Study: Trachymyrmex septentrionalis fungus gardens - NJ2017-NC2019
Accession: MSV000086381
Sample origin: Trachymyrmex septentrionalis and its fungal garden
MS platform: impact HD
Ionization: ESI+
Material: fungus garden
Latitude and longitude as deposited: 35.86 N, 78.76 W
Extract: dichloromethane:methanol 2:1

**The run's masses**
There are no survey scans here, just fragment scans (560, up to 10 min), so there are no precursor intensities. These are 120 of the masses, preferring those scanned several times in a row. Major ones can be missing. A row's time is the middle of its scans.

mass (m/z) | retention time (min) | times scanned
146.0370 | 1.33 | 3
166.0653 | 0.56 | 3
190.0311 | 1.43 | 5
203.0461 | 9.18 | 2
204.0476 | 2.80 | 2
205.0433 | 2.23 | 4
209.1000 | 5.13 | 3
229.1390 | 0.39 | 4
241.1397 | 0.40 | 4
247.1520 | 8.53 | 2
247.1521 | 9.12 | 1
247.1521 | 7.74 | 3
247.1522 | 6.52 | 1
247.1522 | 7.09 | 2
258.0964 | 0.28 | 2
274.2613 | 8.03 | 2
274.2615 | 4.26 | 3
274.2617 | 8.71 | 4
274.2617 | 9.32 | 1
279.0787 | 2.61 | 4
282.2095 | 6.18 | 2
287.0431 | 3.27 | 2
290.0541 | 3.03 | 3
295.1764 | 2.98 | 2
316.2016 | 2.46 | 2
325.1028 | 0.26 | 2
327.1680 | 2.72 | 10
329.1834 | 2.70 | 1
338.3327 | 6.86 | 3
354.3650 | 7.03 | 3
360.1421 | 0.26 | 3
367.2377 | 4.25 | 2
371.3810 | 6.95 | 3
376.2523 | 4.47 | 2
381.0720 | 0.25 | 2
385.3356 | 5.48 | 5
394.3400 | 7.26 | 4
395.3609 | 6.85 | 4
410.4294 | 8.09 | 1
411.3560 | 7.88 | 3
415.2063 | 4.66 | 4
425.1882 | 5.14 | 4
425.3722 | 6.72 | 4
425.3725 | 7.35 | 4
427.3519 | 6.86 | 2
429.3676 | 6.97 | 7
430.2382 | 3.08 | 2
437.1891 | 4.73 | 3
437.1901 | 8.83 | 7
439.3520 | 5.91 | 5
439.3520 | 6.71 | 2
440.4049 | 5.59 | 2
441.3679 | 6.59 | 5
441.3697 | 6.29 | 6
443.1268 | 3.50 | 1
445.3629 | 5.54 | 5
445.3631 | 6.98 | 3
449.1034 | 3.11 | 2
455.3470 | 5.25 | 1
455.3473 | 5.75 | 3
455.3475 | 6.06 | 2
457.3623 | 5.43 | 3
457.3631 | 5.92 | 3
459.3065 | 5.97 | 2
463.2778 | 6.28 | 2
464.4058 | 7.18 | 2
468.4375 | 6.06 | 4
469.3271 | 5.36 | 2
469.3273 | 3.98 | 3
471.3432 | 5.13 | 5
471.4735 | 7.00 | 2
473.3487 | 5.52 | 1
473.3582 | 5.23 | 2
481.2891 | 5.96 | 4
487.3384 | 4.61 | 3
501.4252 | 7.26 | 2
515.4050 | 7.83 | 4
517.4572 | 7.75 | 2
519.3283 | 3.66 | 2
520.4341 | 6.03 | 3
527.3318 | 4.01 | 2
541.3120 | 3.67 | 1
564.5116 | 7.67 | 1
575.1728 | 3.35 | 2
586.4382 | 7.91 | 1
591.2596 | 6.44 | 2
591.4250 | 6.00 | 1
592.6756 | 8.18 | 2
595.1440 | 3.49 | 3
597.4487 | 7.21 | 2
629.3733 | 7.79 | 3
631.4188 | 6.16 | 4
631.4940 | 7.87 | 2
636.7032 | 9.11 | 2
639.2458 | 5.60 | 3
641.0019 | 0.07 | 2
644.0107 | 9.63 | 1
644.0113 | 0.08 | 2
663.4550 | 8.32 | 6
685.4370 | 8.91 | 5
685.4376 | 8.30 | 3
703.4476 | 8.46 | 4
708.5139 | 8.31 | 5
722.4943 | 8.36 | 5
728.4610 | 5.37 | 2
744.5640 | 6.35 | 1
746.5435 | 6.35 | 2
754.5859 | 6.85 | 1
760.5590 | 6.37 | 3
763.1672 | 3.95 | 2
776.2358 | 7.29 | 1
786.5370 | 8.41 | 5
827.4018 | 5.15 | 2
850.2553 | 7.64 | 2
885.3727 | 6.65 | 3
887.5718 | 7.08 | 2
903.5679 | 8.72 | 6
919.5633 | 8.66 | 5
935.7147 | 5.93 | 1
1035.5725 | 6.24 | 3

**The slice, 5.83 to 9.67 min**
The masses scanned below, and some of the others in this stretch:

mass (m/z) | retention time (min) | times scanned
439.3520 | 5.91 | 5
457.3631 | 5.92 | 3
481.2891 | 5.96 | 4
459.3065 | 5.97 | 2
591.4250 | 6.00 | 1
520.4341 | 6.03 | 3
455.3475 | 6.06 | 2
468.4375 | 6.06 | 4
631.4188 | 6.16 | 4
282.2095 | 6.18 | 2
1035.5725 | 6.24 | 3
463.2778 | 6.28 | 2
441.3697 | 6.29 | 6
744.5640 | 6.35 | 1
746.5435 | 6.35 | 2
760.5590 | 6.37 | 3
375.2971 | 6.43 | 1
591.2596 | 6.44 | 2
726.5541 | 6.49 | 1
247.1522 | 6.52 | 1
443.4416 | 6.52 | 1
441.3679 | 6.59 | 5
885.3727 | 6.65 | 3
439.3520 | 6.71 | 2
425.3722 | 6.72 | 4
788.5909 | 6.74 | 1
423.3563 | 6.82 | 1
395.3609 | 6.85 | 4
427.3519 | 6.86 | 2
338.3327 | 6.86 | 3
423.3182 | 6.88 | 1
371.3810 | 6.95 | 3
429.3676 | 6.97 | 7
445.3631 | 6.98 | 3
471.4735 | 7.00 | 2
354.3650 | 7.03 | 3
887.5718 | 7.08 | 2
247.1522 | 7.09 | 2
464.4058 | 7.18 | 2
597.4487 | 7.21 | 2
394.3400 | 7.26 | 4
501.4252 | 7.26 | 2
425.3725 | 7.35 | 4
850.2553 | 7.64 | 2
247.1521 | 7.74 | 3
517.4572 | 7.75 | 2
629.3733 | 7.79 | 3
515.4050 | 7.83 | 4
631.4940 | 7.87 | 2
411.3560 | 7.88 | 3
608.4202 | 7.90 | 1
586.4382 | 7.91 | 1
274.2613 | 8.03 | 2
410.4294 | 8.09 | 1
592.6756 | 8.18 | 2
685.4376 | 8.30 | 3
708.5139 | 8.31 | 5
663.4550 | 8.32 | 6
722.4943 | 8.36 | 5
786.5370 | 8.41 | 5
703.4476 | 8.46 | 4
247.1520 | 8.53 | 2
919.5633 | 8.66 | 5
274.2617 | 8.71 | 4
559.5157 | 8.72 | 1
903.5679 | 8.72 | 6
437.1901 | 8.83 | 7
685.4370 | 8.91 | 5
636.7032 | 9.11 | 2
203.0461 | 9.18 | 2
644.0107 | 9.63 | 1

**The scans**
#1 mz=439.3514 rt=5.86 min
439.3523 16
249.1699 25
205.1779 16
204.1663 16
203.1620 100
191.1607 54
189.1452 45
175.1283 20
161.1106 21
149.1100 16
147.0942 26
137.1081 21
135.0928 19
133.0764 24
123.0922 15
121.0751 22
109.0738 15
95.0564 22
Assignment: Small ions: 133.0764 C8H9N2+.

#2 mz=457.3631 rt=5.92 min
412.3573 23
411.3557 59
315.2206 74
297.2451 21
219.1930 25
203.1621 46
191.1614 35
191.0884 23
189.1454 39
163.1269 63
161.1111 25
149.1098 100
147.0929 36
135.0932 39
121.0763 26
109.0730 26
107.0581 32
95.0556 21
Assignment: Neutral losses: CH2O2 to 411.3557. Small ions: 121.0763 C7H9N2+.

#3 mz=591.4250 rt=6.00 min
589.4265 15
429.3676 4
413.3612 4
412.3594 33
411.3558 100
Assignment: Tentative composition C35H59O7+. A better scan would help confirm this. Much of the strong signal is not assigned to this ion.

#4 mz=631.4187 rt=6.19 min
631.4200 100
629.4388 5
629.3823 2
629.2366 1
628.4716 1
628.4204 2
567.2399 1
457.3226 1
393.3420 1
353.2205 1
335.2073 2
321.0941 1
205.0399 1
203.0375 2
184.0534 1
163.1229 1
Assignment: Tentative composition C35H60NaO8+. A better scan would help confirm this.

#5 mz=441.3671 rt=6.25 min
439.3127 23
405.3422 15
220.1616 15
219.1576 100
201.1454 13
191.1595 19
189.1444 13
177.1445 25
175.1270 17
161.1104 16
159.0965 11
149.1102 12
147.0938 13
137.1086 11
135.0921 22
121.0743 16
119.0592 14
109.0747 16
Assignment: Small ions: 135.0921 C8H11N2+.

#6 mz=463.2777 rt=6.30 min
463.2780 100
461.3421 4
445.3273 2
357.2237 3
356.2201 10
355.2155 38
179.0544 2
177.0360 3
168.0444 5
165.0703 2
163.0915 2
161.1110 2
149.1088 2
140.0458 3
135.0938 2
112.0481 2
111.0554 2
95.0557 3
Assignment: Small ions: 165.0703 C13H9+, 140.0458 C5H6N3O2+.

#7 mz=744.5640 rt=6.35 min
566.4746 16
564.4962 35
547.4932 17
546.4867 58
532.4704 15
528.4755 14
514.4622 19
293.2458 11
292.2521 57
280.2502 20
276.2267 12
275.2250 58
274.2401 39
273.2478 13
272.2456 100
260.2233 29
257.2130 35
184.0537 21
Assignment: Tentative composition C41H78NO10+.

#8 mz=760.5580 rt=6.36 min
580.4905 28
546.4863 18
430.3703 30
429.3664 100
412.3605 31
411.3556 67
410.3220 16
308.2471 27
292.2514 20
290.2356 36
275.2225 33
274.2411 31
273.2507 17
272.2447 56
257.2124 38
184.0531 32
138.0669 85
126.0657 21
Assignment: No confident match or formula.

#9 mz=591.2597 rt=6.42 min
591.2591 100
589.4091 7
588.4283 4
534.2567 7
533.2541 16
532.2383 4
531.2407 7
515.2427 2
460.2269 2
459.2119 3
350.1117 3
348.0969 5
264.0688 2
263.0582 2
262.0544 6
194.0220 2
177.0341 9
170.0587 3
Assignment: Unassigned.

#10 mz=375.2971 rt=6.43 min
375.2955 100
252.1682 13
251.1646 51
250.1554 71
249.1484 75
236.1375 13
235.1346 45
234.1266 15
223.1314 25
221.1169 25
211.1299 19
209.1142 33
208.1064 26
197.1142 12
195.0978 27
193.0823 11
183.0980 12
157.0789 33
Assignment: Not annotated.

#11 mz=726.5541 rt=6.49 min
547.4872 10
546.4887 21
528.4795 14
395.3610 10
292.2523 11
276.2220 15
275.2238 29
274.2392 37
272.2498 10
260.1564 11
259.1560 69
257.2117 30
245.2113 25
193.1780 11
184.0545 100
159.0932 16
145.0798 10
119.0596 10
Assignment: Neutral losses: C6H12O6 to 546.4887.

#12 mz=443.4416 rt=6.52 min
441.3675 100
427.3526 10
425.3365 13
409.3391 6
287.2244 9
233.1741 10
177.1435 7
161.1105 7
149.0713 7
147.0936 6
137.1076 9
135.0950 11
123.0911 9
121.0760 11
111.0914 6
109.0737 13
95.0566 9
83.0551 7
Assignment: Small ions: 137.1076 C8H13N2+, 121.0760 C7H9N2+, 111.0914 C6H11N2+.

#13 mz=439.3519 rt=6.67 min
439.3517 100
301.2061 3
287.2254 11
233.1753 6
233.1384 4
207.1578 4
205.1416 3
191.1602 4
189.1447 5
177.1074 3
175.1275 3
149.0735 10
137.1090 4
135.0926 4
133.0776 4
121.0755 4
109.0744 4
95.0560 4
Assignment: Small ions: 121.0755 C7H9N2+.

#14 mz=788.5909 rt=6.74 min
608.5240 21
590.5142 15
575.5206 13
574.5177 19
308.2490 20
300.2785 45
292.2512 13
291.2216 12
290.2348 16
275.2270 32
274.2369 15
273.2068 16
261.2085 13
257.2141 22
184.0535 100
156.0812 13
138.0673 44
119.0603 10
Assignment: Small ions: 156.0812 C11H10N+, 119.0603 C7H7N2+.

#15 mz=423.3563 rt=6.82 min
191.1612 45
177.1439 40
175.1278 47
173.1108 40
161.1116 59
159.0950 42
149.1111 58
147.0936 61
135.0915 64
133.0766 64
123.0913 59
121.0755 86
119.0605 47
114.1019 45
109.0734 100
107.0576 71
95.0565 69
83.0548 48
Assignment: Small ions: 135.0915 C8H11N2+, 123.0913 C7H11N2+, 119.0605 C7H7N2+.

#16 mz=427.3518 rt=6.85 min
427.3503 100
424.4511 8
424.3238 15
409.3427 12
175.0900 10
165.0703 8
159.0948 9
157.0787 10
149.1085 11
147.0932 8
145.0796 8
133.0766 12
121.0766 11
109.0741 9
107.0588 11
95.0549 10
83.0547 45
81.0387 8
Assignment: Small ions: 165.0703 C13H9+.

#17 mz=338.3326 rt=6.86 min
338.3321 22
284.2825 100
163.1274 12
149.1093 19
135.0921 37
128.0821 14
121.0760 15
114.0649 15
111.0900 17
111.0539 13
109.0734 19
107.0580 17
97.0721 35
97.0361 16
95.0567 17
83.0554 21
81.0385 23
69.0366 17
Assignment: Small ions: 135.0921 C8H11N2+, 128.0821 C5H10N3O+, 121.0760 C7H9N2+.

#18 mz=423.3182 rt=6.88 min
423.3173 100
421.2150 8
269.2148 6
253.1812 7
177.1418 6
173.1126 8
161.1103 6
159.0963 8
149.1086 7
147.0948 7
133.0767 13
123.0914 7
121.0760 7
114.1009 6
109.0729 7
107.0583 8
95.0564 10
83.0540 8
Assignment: Small ions: 123.0914 C7H11N2+, 121.0760 C7H9N2+.

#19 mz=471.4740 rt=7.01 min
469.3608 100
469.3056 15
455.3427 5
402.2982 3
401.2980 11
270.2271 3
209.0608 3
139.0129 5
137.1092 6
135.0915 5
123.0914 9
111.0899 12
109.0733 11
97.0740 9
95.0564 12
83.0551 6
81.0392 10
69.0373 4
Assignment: Small ions: 135.0915 C8H11N2+, 123.0914 C7H11N2+.

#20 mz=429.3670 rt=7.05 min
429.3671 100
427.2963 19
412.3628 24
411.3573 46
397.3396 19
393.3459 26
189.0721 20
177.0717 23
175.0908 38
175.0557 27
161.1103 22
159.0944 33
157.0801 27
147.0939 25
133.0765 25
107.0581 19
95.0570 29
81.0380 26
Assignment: Neutral losses: CH4O to 397.3396, 2 H2O to 393.3459. Small ions: 133.0765 C8H9N2+.

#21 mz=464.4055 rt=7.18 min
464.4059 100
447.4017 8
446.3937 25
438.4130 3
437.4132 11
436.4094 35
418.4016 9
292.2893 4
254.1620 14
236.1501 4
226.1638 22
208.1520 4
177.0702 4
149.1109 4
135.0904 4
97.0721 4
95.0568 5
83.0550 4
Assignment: Neutral losses: H2O to 446.3937, CO to 436.4094.

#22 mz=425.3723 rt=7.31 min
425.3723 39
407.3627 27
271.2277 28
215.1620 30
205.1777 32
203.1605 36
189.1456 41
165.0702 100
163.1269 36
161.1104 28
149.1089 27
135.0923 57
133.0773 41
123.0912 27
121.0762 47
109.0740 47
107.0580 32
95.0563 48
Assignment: Small ions: 165.0702 C13H9+, 123.0912 C7H11N2+, 121.0762 C7H9N2+.

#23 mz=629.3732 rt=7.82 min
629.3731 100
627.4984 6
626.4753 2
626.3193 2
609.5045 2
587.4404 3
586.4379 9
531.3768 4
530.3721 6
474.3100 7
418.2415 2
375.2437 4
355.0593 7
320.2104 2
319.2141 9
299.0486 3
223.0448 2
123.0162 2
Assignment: Tentative composition C38H55NaO4P+. This ion alone may not settle the call.

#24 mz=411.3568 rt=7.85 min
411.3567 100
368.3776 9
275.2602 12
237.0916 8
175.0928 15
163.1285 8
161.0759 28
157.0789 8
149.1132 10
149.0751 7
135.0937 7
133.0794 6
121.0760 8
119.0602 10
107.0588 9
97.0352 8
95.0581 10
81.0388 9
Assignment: Small ions: 121.0760 C7H9N2+, 119.0602 C7H7N2+.

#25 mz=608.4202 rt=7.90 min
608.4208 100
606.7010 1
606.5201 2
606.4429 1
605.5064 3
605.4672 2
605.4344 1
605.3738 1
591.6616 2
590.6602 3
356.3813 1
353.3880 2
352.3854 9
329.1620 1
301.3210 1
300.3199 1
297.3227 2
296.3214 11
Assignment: Tentative composition C36H60NNaO3P+. This ion alone may not settle the call.

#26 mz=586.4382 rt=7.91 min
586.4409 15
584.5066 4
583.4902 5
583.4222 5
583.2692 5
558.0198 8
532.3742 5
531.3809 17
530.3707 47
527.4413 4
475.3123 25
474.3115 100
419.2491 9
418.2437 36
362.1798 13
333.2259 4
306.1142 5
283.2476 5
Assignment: Tentative composition C36H61NO3P+. A better scan would help confirm this.

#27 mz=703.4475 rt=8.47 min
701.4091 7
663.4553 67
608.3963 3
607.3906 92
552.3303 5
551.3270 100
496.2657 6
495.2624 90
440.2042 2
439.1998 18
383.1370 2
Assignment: Tentative composition C42H65NaO5P+.
Annotated peaks: 439.1998 = C24H33NaO4P+; 495.2624 = C28H41NaO4P+; 663.4553 = C42H64O4P+

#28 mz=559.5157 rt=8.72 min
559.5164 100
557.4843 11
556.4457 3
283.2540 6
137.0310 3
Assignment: Likely inorganic or metal-containing ion. A better scan would help confirm this.

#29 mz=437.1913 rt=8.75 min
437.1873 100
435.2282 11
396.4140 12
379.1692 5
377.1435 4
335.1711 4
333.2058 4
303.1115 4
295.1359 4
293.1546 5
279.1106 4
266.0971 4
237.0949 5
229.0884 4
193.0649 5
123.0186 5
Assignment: Tentative composition C25H29N2O3S+. A better scan would help confirm this.
Annotated peaks: 123.0186 = C5H3N2O2+; 237.0949 = C13H17O2S+; 266.0971 = C14H18O3S+•; 293.1546 = C20H21O2+; 295.1359 = C16H23O3S+; 335.1711 = C22H25NS+•; 377.1435 = C23H23NO2S+•; 437.1873 = C25H29N2O3S+ precursor

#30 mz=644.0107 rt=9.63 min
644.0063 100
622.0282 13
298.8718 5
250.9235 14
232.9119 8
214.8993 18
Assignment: Likely inorganic or metal-containing ion.

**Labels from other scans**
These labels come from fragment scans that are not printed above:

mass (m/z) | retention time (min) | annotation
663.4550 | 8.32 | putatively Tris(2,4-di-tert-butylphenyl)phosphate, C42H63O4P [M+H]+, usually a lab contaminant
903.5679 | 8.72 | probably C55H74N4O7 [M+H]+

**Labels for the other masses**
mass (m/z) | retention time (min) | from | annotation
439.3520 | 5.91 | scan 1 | unknown
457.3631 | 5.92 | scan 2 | unknown
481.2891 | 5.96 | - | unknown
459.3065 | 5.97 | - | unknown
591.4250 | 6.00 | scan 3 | tentatively C35H59O7+ (the spectrum may be mixed)
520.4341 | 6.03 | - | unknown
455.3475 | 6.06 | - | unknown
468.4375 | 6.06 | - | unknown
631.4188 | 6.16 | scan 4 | tentatively C35H60NaO8+
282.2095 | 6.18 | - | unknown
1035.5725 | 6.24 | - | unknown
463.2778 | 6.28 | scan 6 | unknown
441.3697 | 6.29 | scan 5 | unknown
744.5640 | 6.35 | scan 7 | tentatively C41H78NO10+
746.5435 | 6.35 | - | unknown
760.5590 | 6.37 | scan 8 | unknown
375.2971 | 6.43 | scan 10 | unknown
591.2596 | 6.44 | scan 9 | unknown
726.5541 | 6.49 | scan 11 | unknown
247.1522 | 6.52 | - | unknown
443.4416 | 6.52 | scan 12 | unknown
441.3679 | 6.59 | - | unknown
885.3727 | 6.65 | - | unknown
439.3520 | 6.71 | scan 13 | unknown
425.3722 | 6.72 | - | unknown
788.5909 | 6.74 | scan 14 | unknown
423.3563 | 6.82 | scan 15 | unknown
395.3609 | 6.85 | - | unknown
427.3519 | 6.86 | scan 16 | unknown
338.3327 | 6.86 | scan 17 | unknown
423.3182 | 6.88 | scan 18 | unknown
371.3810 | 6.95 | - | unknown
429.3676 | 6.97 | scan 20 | unknown
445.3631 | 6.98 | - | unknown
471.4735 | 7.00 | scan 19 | unknown
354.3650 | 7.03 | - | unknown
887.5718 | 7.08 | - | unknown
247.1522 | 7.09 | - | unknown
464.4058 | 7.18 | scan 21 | unknown
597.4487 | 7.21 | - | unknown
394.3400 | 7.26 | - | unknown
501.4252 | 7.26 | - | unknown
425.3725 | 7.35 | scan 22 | unknown
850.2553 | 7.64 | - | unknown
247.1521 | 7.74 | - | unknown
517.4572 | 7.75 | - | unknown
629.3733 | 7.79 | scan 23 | tentatively C38H55NaO4P+
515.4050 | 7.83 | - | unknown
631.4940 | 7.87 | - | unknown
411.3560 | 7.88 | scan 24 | unknown
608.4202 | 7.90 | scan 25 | tentatively C36H60NNaO3P+
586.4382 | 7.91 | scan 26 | tentatively C36H61NO3P+
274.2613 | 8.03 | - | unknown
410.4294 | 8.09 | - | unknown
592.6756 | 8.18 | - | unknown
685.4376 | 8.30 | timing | probably [M+Na]+ of the molecule that gives 663.4550 (putatively Tris(2,4-di-tert-butylphenyl)phosphate), usually a lab contaminant
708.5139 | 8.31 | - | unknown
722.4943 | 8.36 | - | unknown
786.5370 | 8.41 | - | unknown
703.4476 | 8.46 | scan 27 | tentatively C42H65NaO5P+
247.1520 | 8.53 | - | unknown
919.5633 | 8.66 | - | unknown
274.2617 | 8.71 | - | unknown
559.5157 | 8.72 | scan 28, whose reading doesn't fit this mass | unknown
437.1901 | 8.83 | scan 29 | tentatively C25H29N2O3S+
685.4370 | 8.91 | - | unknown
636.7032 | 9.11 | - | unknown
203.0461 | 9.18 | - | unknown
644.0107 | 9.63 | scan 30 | probably an inorganic or metal-containing ion

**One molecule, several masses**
- At 8.32 min, 2 masses probably come from one molecule, putatively Tris(2,4-di-tert-butylphenyl)phosphate (C42H63O4P), usually a lab contaminant: 663.4550 [M+H]+ and 685.4376 [M+Na]+.